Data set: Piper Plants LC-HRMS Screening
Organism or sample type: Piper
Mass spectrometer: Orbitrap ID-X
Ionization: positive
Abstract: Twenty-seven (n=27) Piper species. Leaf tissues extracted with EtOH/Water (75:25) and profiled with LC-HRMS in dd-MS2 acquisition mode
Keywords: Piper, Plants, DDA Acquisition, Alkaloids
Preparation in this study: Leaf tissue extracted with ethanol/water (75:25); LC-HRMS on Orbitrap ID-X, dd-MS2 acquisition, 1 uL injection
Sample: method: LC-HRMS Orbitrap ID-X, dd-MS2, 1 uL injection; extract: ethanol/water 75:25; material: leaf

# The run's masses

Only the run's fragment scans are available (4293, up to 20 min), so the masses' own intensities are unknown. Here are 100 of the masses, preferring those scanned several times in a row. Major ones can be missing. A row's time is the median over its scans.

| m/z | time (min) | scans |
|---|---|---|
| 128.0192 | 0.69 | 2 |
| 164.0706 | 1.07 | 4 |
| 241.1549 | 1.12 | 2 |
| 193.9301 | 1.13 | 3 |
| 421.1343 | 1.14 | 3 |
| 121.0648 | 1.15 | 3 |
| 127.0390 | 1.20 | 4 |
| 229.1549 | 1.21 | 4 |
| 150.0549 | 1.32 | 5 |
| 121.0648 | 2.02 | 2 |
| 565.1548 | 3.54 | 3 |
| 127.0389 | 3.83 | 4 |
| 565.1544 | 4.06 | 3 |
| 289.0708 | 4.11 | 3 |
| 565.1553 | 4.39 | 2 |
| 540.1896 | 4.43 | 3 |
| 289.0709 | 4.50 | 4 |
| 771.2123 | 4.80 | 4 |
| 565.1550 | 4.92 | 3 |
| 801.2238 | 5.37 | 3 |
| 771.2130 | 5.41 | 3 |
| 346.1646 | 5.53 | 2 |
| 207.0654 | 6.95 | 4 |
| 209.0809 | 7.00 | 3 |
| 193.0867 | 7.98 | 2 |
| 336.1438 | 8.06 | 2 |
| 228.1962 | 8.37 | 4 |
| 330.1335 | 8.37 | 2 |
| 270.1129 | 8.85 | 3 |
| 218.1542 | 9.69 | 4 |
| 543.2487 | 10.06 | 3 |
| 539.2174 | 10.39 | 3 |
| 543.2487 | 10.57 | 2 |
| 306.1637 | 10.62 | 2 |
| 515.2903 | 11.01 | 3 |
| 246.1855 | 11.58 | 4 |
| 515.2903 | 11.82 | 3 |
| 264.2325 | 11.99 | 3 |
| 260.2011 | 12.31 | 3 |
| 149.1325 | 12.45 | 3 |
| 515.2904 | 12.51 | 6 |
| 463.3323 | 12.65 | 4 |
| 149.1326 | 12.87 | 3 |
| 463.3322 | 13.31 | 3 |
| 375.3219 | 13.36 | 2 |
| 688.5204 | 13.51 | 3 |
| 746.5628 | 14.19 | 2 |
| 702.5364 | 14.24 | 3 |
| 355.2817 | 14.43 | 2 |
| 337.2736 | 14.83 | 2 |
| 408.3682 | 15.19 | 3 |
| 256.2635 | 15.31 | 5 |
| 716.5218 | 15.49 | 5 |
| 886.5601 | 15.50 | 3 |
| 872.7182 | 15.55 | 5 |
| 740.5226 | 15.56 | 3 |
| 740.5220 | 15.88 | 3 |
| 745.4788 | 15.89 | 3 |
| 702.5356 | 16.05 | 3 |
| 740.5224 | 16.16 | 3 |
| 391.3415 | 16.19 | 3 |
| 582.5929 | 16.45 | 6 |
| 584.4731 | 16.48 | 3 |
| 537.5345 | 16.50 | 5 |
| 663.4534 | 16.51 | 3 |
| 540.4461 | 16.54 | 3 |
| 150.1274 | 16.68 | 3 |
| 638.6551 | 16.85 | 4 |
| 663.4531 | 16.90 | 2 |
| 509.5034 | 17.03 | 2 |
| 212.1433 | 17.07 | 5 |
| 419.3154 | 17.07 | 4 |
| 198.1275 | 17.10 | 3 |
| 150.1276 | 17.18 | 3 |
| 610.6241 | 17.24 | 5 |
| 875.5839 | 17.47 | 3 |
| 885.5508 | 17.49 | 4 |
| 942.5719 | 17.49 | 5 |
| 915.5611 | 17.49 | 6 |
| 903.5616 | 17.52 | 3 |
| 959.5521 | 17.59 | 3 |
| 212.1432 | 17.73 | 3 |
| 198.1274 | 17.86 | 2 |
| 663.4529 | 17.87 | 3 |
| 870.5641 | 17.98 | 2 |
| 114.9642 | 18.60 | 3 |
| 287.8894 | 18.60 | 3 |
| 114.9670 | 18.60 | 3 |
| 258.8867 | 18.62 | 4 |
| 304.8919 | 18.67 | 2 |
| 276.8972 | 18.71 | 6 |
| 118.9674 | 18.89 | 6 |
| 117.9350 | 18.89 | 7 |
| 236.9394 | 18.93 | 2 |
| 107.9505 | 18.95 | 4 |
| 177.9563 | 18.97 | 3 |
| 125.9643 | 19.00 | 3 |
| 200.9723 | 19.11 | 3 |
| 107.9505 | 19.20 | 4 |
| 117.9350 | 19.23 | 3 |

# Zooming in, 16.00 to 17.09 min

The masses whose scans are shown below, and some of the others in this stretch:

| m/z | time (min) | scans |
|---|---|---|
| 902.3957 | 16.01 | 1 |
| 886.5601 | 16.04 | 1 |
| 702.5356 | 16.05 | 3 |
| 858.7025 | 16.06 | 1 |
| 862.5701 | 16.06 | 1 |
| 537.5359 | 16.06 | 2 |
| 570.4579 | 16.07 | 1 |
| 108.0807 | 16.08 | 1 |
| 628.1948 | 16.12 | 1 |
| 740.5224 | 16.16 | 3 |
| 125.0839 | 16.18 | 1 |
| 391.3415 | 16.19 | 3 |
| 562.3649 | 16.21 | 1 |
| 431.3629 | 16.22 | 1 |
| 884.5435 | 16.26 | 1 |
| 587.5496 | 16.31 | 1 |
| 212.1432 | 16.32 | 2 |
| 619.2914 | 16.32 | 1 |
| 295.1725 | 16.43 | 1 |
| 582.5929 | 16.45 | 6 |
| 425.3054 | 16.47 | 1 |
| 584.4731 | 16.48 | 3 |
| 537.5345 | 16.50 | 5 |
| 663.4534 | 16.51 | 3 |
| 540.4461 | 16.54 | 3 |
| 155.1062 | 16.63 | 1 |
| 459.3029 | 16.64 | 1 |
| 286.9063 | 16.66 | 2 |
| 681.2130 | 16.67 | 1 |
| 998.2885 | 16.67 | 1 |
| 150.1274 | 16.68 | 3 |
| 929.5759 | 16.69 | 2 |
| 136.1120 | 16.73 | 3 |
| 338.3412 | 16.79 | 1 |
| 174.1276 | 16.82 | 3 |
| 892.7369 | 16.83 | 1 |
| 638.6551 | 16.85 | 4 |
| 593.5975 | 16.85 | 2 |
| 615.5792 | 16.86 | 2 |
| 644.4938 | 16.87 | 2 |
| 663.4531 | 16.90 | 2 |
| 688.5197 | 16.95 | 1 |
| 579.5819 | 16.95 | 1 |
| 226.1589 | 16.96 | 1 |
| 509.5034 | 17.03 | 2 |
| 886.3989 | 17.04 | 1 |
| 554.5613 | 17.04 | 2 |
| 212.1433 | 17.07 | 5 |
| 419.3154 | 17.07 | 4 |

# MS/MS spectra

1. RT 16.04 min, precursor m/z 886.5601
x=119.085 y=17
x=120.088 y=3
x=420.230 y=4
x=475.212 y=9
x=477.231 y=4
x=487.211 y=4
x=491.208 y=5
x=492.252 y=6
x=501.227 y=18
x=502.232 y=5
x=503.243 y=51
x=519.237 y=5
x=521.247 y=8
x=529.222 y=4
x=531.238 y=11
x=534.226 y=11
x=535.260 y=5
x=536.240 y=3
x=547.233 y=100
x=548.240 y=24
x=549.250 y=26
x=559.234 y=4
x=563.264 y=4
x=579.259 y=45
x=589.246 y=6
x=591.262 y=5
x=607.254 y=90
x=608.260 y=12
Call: [M+H]+ of C55H72N4O6; a weak lead is Pheophytin-b, C=Cc1c(C)c2cc3nc(c4c5[nH]c(cc6nc(cc1[nH]2)C(C=O)=C6CC)c(C)c5C(=O)C4C(=O)OC)C(CCC(=O)OCC=C(C)CCCC(C)CCCC(C)CCCC(C)C)C3C or something close to it. (p = 0.52) Likely class: Tetrapyrroles and derivatives. What was isolated is the M+1 isotope of that ion.

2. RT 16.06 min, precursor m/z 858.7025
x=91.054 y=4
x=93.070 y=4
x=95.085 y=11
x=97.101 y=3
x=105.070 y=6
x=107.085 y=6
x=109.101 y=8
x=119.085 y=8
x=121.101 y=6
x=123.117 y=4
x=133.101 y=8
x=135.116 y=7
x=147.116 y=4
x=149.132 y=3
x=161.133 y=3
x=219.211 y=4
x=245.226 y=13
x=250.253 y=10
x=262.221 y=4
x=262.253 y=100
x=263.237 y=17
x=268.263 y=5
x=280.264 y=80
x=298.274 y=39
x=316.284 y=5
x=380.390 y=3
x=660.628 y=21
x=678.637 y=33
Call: Likely formula C49H95NO10 ([M+H]+, ion C49H96NO10+). (p = 0.94). Likely class: Sphingolipids.
Peak formulas, by exact mass: m/z 93.070 C7H9+; m/z 95.085 C7H11+; m/z 105.070 C8H9+; m/z 107.085 C8H11+; m/z 109.101 C8H13+; m/z 119.085 C9H11+; m/z 121.101 C9H13+; m/z 133.101 C10H13+; m/z 135.116 C10H15+; m/z 245.226 C18H29+; m/z 250.253 C17H32N+; m/z 262.253 C18H32N+; m/z 263.237 C18H31O+; m/z 268.263 C17H34NO+; m/z 280.264 C18H34NO+; m/z 298.274 C18H36NO2+; m/z 316.284 C18H38NO3+; m/z 660.628 C43H82NO3+; m/z 678.637 C43H84NO4+

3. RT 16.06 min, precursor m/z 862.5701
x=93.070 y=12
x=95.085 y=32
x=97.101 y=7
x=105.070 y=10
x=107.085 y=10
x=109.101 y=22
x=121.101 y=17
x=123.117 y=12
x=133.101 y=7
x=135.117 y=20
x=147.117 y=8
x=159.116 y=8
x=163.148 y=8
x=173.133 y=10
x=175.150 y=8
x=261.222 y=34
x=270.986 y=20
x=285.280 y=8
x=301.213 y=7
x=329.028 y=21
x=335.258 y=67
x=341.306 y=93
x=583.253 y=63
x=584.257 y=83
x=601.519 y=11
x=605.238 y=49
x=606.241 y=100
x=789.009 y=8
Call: Lipid: SQDG 18:0_18:3 (C45H80O12S, [M+NH4]+). Double-bond positions are not determined.
Peak formulas, by exact mass: m/z 93.070 C7H9+; m/z 95.085 C7H11+; m/z 97.101 C7H13+; m/z 105.070 C8H9+; m/z 107.085 C8H11+; m/z 109.101 C8H13+; m/z 121.101 C9H13+; m/z 123.117 C9H15+; m/z 133.101 C10H13+; m/z 135.117 C10H15+; m/z 147.117 C11H15+; m/z 159.116 C12H15+; m/z 163.148 C12H19+; m/z 261.222 C18H29O+; m/z 335.258 C21H35O3+; m/z 341.306 C21H41O3+

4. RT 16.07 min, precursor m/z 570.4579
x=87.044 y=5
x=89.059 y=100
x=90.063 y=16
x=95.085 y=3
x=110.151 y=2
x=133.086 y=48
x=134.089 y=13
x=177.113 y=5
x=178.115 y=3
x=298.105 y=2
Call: Likely formula C29H60O9 ([M+NH4]+, ion C29H64NO9+). (p = 0.95). Likely class: Organooxygen compounds.
Peak formulas, by exact mass: m/z 87.044 C4H7O2+; m/z 89.059 C4H9O2+; m/z 133.086 C6H13O3+
Possible structures for C29H60O9 [M+NH4]+ (probability): CCCCCCCCCCCC(C)OCCOCCOCCOCCOCCOCCOCCOCCO (0.26); CCCCCCCCCCCCCOCCOCCOCCOCCOCCOCCOCCOCCO (0.14); CCCCCCCCCCC(CC)OCCOCCOCCOCCOCCOCCOCCOCCO (in silico) (0.04); CCCCCCC(CCCCCC)OCCOCCOCCOCCOCCOCCOCCOCCO (in silico) (0.03); not listed (0.53)

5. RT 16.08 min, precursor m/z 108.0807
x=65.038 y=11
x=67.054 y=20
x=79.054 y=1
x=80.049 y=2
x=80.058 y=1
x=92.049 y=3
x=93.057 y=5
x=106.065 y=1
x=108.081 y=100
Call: Composition C7H10N+; not identified further. (p = 1.00). Likely class: Pyridines and derivatives.
Peak formulas, by exact mass: m/z 65.038 C5H5+; m/z 67.054 C5H7+; m/z 79.054 C6H7+; m/z 80.049 C5H6N+; m/z 92.049 C6H6N+; m/z 93.057 C6H7N+•; m/z 108.081 C7H10N+ precursor

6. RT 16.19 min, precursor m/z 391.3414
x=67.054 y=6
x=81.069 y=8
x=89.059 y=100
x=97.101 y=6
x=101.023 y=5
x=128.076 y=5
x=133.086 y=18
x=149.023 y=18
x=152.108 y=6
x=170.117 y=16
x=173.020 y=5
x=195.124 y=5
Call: Likely formula C22H46O5 ([M+H]+, ion C22H47O5+). (p = 0.97). Likely class: Organooxygen compounds.
Peak formulas, by exact mass: m/z 67.054 C5H7+; m/z 81.069 C6H9+; m/z 97.101 C7H13+; m/z 101.023 C4H5O3+
Possible structures for C22H46O5 [M+H]+ (probability): 2-[2-[2-(2-tetradecoxyethoxy)ethoxy]ethoxy]ethanol, CCCCCCCCCCCCCCOCCOCCOCCOCCO (0.48); CCCCCCCCCCC(C)CCOCCOCCOCCOCCO (in silico) (0.03); not listed (0.49)

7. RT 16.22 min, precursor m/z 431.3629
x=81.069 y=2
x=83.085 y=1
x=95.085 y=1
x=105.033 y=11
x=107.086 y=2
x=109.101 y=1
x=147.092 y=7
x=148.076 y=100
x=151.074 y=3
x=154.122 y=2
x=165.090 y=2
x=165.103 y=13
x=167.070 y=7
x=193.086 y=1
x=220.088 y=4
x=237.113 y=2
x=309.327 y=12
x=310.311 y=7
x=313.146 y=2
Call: Likely formula C27H46N2O2 ([M+H]+, ion C27H47N2O2+). (p = 0.98). Likely class: Benzene and substituted derivatives.
Peak formulas, by exact mass: m/z 105.033 C7H5O+; m/z 147.092 C9H11N2+; m/z 148.076 C9H10NO+; m/z 165.103 C9H13N2O+; m/z 309.327 C20H41N2+; m/z 310.311 C20H40NO+

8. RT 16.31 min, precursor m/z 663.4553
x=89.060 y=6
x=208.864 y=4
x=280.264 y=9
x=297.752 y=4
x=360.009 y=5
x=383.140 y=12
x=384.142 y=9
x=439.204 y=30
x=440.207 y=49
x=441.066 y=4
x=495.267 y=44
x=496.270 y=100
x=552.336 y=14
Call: [M+H]+ of C42H63O4P; best candidate, uncertain: Tris(2,4-di-tert-butylphenyl)phosphate, CC(C)(C)c1ccc(OP(=O)(Oc2ccc(C(C)(C)C)cc2C(C)(C)C)Oc2ccc(C(C)(C)C)cc2C(C)(C)C)c(C(C)(C)C)c1.

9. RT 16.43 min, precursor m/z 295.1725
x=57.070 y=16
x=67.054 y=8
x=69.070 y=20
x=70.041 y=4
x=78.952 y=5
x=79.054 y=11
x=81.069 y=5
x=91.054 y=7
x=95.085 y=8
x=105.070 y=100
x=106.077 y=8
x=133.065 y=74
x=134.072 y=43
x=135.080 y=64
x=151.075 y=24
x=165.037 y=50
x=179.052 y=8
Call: Tentative composition C17H27O2S+. (p = 0.79).
Peak formulas, by exact mass: m/z 57.070 C4H9+; m/z 67.054 C5H7+; m/z 69.070 C5H9+; m/z 79.054 C6H7+; m/z 81.069 C6H9+; m/z 91.054 C7H7+; m/z 95.085 C7H11+; m/z 105.070 C8H9+; m/z 133.065 C9H9O+; m/z 134.072 C9H10O+•; m/z 135.080 C9H11O+; m/z 151.075 C9H11O2+; m/z 165.037 C9H9OS+; m/z 179.052 C10H11OS+

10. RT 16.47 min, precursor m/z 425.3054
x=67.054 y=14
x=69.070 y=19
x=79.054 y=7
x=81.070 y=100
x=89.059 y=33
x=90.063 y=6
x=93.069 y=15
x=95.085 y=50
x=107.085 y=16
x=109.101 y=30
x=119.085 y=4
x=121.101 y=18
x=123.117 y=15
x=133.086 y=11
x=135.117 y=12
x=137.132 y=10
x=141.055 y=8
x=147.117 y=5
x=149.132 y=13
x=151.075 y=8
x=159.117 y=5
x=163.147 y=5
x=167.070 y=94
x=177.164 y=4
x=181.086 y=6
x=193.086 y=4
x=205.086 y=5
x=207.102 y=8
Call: Likely formula C28H40O3 ([M+H]+, ion C28H41O3+). (p = 0.90). Likely class: Prenol lipids.
Peak formulas, by exact mass: m/z 67.054 C5H7+; m/z 69.070 C5H9+; m/z 79.054 C6H7+; m/z 81.070 C6H9+; m/z 93.069 C7H9+; m/z 95.085 C7H11+; m/z 107.085 C8H11+; m/z 109.101 C8H13+; m/z 119.085 C9H11+; m/z 121.101 C9H13+; m/z 123.117 C9H15+; m/z 135.117 C10H15+; m/z 137.132 C10H17+; m/z 141.055 C7H9O3+; m/z 147.117 C11H15+; m/z 149.132 C11H17+; m/z 151.075 C9H11O2+; m/z 159.117 C12H15+; m/z 163.147 C12H19+; m/z 167.070 C9H11O3+; m/z 177.164 C13H21+; m/z 181.086 C10H13O3+; m/z 193.086 C11H13O3+; m/z 205.086 C12H13O3+; m/z 207.102 C12H15O3+
Possible structures for C28H40O3 [M+H]+ (probability): COC1=CC(=O)C(C)=C(CC=C(C)CCC=C(C)CCC=C(C)CCC=C(C)C)C1=O (0.45); COC1=CC(=O)C(CC=C(C)CCC=C(C)CCC=C(C)CCC=C(C)C)=C(C)C1=O (in silico) (0.03); not listed (0.52)

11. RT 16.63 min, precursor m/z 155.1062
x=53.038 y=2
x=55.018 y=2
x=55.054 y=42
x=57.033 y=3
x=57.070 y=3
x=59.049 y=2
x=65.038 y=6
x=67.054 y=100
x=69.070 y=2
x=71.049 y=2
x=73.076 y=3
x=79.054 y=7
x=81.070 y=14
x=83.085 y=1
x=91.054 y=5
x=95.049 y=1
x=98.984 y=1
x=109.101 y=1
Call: Likely formula C9H14O2 ([M+H]+, ion C9H15O2+). (p = 0.86).
Peak formulas, by exact mass: m/z 55.054 C4H7+; m/z 65.038 C5H5+; m/z 67.054 C5H7+; m/z 79.054 C6H7+; m/z 81.070 C6H9+; m/z 91.054 C7H7+

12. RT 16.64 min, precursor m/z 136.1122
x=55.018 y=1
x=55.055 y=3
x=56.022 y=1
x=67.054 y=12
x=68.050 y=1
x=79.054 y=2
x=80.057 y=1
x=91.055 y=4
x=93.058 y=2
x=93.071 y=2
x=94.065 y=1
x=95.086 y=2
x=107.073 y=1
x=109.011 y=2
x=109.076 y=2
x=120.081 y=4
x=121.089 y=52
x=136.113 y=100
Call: Composition C9H14N+; not identified further. (p = 1.00).
Peak formulas, by exact mass: m/z 55.055 C4H7+; m/z 67.054 C5H7+; m/z 91.055 C7H7+; m/z 93.071 C7H9+; m/z 120.081 C8H10N+; m/z 121.089 C8H11N+•; m/z 136.113 C9H14N+ precursor

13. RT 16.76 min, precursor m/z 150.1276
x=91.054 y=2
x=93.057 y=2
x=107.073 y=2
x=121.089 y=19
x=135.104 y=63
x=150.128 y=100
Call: Composition C10H16N+; not identified further. (p = 1.00).
Peak formulas, by exact mass: m/z 121.089 C8H11N+•; m/z 135.104 C9H13N+•; m/z 150.128 C10H16N+ precursor

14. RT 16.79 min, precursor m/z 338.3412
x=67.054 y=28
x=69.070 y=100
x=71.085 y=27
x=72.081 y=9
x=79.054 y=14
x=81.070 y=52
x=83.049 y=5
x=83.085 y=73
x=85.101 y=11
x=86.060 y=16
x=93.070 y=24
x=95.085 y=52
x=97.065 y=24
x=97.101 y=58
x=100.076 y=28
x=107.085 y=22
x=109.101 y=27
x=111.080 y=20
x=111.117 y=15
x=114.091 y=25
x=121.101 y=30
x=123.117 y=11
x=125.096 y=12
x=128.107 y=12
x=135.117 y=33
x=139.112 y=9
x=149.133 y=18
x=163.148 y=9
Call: Lipid FA 22:1 amide (C22H43NO, [M+H]+), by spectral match. Compound class: fatty acid amide.
Peak formulas, by exact mass: m/z 67.054 C5H7+; m/z 69.070 C5H9+; m/z 71.085 C5H11+; m/z 81.070 C6H9+; m/z 83.085 C6H11+; m/z 85.101 C6H13+; m/z 86.060 C4H8NO+; m/z 93.070 C7H9+; m/z 95.085 C7H11+; m/z 97.065 C6H9O+; m/z 97.101 C7H13+; m/z 100.076 C5H10NO+; m/z 107.085 C8H11+; m/z 109.101 C8H13+; m/z 111.080 C7H11O+; m/z 111.117 C8H15+; m/z 114.091 C6H12NO+; m/z 121.101 C9H13+; m/z 123.117 C9H15+; m/z 125.096 C8H13O+; m/z 128.107 C7H14NO+; m/z 135.117 C10H15+; m/z 139.112 C9H15O+; m/z 149.133 C11H17+; m/z 163.148 C12H19+

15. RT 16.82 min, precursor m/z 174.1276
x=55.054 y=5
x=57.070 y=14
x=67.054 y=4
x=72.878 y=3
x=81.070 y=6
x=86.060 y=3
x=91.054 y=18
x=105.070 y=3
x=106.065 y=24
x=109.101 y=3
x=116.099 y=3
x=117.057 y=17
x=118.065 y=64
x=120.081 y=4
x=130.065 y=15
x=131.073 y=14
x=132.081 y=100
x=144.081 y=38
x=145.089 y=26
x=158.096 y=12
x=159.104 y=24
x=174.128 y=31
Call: Neutral formula C12H15N ([M+H]+); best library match 2,2,4-Trimethyl-1,2-dihydroquinoline, SMILES CC1=CC(C)(C)Nc2ccccc21. No standard was run, so an isomer is possible. Belongs to Organoheterocyclic compounds / Quinolines and derivatives.
Peak formulas, by exact mass: m/z 57.070 C4H9+; m/z 91.054 C7H7+; m/z 105.070 C8H9+; m/z 106.065 C7H8N+; m/z 117.057 C8H7N+•; m/z 118.065 C8H8N+; m/z 120.081 C8H10N+; m/z 130.065 C9H8N+; m/z 131.073 C9H9N+•; m/z 132.081 C9H10N+; m/z 144.081 C10H10N+; m/z 145.089 C10H11N+•; m/z 158.096 C11H12N+; m/z 159.104 C11H13N+•; m/z 174.128 C12H16N+ precursor

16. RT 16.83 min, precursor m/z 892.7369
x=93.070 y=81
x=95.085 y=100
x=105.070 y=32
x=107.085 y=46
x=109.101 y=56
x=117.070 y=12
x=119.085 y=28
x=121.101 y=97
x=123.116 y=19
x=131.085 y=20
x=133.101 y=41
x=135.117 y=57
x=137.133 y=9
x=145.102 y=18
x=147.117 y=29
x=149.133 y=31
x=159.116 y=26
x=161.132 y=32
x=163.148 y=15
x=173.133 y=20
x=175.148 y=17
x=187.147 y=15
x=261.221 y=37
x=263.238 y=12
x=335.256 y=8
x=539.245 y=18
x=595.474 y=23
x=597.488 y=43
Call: triacylglycerol; TG 54:8; C57H94O6; [M+NH4]+. Only the total of carbons and double bonds is known.
Peak formulas, by exact mass: m/z 93.070 C7H9+; m/z 95.085 C7H11+; m/z 105.070 C8H9+; m/z 107.085 C8H11+; m/z 109.101 C8H13+; m/z 117.070 C9H9+; m/z 119.085 C9H11+; m/z 121.101 C9H13+; m/z 123.116 C9H15+; m/z 131.085 C10H11+; m/z 133.101 C10H13+; m/z 135.117 C10H15+; m/z 137.133 C10H17+; m/z 145.102 C11H13+; m/z 147.117 C11H15+; m/z 149.133 C11H17+; m/z 159.116 C12H15+; m/z 161.132 C12H17+; m/z 163.148 C12H19+; m/z 173.133 C13H17+; m/z 175.148 C13H19+; m/z 187.147 C14H19+; m/z 261.221 C18H29O+; m/z 335.256 C21H35O3+; m/z 597.488 C39H65O4+

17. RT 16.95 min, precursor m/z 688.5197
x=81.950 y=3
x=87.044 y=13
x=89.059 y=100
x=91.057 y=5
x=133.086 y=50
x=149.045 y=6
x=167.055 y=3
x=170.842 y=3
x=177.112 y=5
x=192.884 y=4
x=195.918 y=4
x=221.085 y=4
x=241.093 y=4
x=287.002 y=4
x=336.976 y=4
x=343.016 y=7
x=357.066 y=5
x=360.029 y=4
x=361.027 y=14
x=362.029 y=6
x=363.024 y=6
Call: Likely formula C34H70O12 ([M+NH4]+, ion C34H74NO12+). (p = 0.93). Likely class: Organooxygen compounds.
Peak formulas, by exact mass: m/z 87.044 C4H7O2+; m/z 89.059 C4H9O2+; m/z 133.086 C6H13O3+; m/z 149.045 C5H9O5+; m/z 177.112 C8H17O4+
Possible structures for C34H70O12 [M+NH4]+ (probability): CCCCCCCCCCCCOCCOCCOCCOCCOCCOCCOCCOCCOCCOCCOCCO (0.50); not listed (0.50)

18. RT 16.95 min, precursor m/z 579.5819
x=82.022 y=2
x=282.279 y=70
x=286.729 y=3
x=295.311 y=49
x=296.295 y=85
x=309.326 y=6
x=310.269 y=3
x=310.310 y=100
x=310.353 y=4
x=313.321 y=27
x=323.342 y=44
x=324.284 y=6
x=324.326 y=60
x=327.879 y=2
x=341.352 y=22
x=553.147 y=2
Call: Likely formula C37H74N2O2 ([M+H]+, ion C37H75N2O2+). (p = 0.96). Likely class: Fatty Acyls.
Peak formulas, by exact mass: m/z 282.279 C18H36NO+; m/z 295.311 C19H39N2+; m/z 296.295 C19H38NO+; m/z 309.326 C20H41N2+; m/z 310.310 C20H40NO+; m/z 313.321 C19H41N2O+; m/z 323.342 C21H43N2+; m/z 324.326 C21H42NO+; m/z 341.352 C21H45N2O+

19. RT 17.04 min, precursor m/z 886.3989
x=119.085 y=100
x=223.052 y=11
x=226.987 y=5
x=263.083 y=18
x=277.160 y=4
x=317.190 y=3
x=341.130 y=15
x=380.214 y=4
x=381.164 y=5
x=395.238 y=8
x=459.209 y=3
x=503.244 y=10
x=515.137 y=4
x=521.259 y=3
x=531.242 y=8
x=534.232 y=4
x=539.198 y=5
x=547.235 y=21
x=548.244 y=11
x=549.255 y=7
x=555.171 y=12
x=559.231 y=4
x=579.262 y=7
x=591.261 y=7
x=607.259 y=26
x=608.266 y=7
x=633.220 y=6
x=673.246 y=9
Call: Likely formula C53H58O7P2 ([M+NH4]+, ion C53H62NO7P2+). A better scan would help confirm this. (p = 0.75).
Peak formulas, by exact mass: m/z 119.085 C9H11+; m/z 223.052 C11H12O3P+; m/z 226.987 C5H9O6P2+; m/z 263.083 C14H16O3P+; m/z 341.130 C20H22O3P+; m/z 381.164 C30H21+; m/z 503.244 C34H33NO3+•; m/z 515.137 C26H29O7P2+; m/z 531.242 C29H41O5P2+; m/z 555.171 C36H28O4P+; m/z 579.262 C30H45O7P2+; m/z 608.266 C34H44NO5P2+; m/z 633.220 C42H34O4P+; m/z 673.246 C38H43O7P2+

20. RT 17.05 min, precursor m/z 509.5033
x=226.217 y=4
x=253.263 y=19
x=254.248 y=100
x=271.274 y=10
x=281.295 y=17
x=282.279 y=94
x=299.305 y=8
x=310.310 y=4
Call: Likely formula C32H64N2O2 ([M+H]+, ion C32H65N2O2+). (p = 0.93). Likely class: Fatty Acyls.
Peak formulas, by exact mass: m/z 226.217 C14H28NO+; m/z 253.263 C16H33N2+; m/z 254.248 C16H32NO+; m/z 271.274 C16H35N2O+; m/z 281.295 C18H37N2+; m/z 282.279 C18H36NO+; m/z 299.305 C18H39N2O+
Possible structures for C32H64N2O2 [M+H]+ (probability): N-[2-(tetradecanoylamino)ethyl]hexadecanamide, CCCCCCCCCCCCCCCC(=O)NCCNC(=O)CCCCCCCCCCCCC (0.50); not listed (0.50)

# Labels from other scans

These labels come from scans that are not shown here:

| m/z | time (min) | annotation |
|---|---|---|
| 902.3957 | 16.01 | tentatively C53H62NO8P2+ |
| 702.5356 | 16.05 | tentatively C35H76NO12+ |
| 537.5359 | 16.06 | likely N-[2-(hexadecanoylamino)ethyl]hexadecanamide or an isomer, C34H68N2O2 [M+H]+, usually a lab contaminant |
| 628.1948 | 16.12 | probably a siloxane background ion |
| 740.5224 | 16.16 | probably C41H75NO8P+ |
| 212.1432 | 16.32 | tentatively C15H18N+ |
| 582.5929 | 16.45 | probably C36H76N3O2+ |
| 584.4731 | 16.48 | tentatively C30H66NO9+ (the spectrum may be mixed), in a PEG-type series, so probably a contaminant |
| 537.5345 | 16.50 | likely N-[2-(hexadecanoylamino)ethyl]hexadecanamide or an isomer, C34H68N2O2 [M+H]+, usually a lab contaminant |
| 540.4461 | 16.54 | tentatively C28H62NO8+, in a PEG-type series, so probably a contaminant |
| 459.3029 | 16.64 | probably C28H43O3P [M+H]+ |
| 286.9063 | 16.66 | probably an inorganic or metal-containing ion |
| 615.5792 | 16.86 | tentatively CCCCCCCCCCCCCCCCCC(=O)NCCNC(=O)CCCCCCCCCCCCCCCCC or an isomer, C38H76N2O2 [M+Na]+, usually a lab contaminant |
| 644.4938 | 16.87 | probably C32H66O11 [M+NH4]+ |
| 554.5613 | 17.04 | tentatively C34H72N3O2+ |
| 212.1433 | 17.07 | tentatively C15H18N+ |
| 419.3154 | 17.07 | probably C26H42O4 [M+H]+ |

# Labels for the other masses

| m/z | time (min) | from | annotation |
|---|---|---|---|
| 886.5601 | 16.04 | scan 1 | perhaps an isotope peak of C55H73N4O6+ |
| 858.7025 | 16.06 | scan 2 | probably C49H95NO10 [M+H]+ |
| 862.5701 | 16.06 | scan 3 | SQDG 18:0_18:3, C45H80O12S [M+NH4]+ |
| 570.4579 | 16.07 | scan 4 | probably C29H60O9 [M+NH4]+ |
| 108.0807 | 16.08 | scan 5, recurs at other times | C7H10N+ (perhaps background, or a peak's tail) |
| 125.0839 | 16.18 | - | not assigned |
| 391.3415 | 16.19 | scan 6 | probably C22H46O5 [M+H]+ |
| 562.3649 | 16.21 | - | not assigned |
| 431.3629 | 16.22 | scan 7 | probably C27H46N2O2 [M+H]+ |
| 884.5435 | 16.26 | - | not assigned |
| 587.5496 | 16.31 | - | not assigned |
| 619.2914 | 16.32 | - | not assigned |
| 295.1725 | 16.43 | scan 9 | tentatively C17H27O2S+ |
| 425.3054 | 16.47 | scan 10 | probably C28H40O3 [M+H]+ |
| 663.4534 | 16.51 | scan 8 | tentatively Tris(2,4-di-tert-butylphenyl)phosphate, C42H63O4P [M+H]+, usually a lab contaminant |
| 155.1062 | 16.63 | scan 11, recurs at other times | probably C9H14O2 [M+H]+ (perhaps background, or a peak's tail) |
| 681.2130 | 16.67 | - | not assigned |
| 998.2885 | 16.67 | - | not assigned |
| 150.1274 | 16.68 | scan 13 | C10H16N+ |
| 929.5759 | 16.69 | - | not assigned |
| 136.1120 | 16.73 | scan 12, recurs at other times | C9H14N+ (perhaps background, or a peak's tail) |
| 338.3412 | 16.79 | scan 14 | putatively FA 22:1 amide, C22H43NO [M+H]+, usually a lab contaminant |
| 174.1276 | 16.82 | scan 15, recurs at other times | putatively 2,2,4-Trimethyl-1,2-dihydroquinoline, C12H15N [M+H]+, usually a lab contaminant (perhaps background, or a peak's tail) |
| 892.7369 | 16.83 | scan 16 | TG 54:8, C57H94O6 [M+NH4]+ |
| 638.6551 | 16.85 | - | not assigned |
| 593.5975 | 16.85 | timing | probably [M+H]+ of the molecule that gives 615.5792 (C38H76N2O2), usually a lab contaminant |
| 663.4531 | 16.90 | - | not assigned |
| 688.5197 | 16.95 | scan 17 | probably C34H70O12 [M+NH4]+ |
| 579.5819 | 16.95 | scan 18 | probably C37H74N2O2 [M+H]+ |
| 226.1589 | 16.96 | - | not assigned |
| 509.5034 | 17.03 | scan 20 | probably C32H64N2O2 [M+H]+ |
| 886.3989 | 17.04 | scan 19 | probably C53H58O7P2 [M+NH4]+ |

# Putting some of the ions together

- At 16.86 min, 2 masses probably come from one molecule, tentatively CCCCCCCCCCCCCCCCCC(=O)NCCNC(=O)CCCCCCCCCCCCCCCCC or an isomer (C38H76N2O2), usually a lab contaminant: 615.5792 [M+Na]+ and 593.5975 [M+H]+.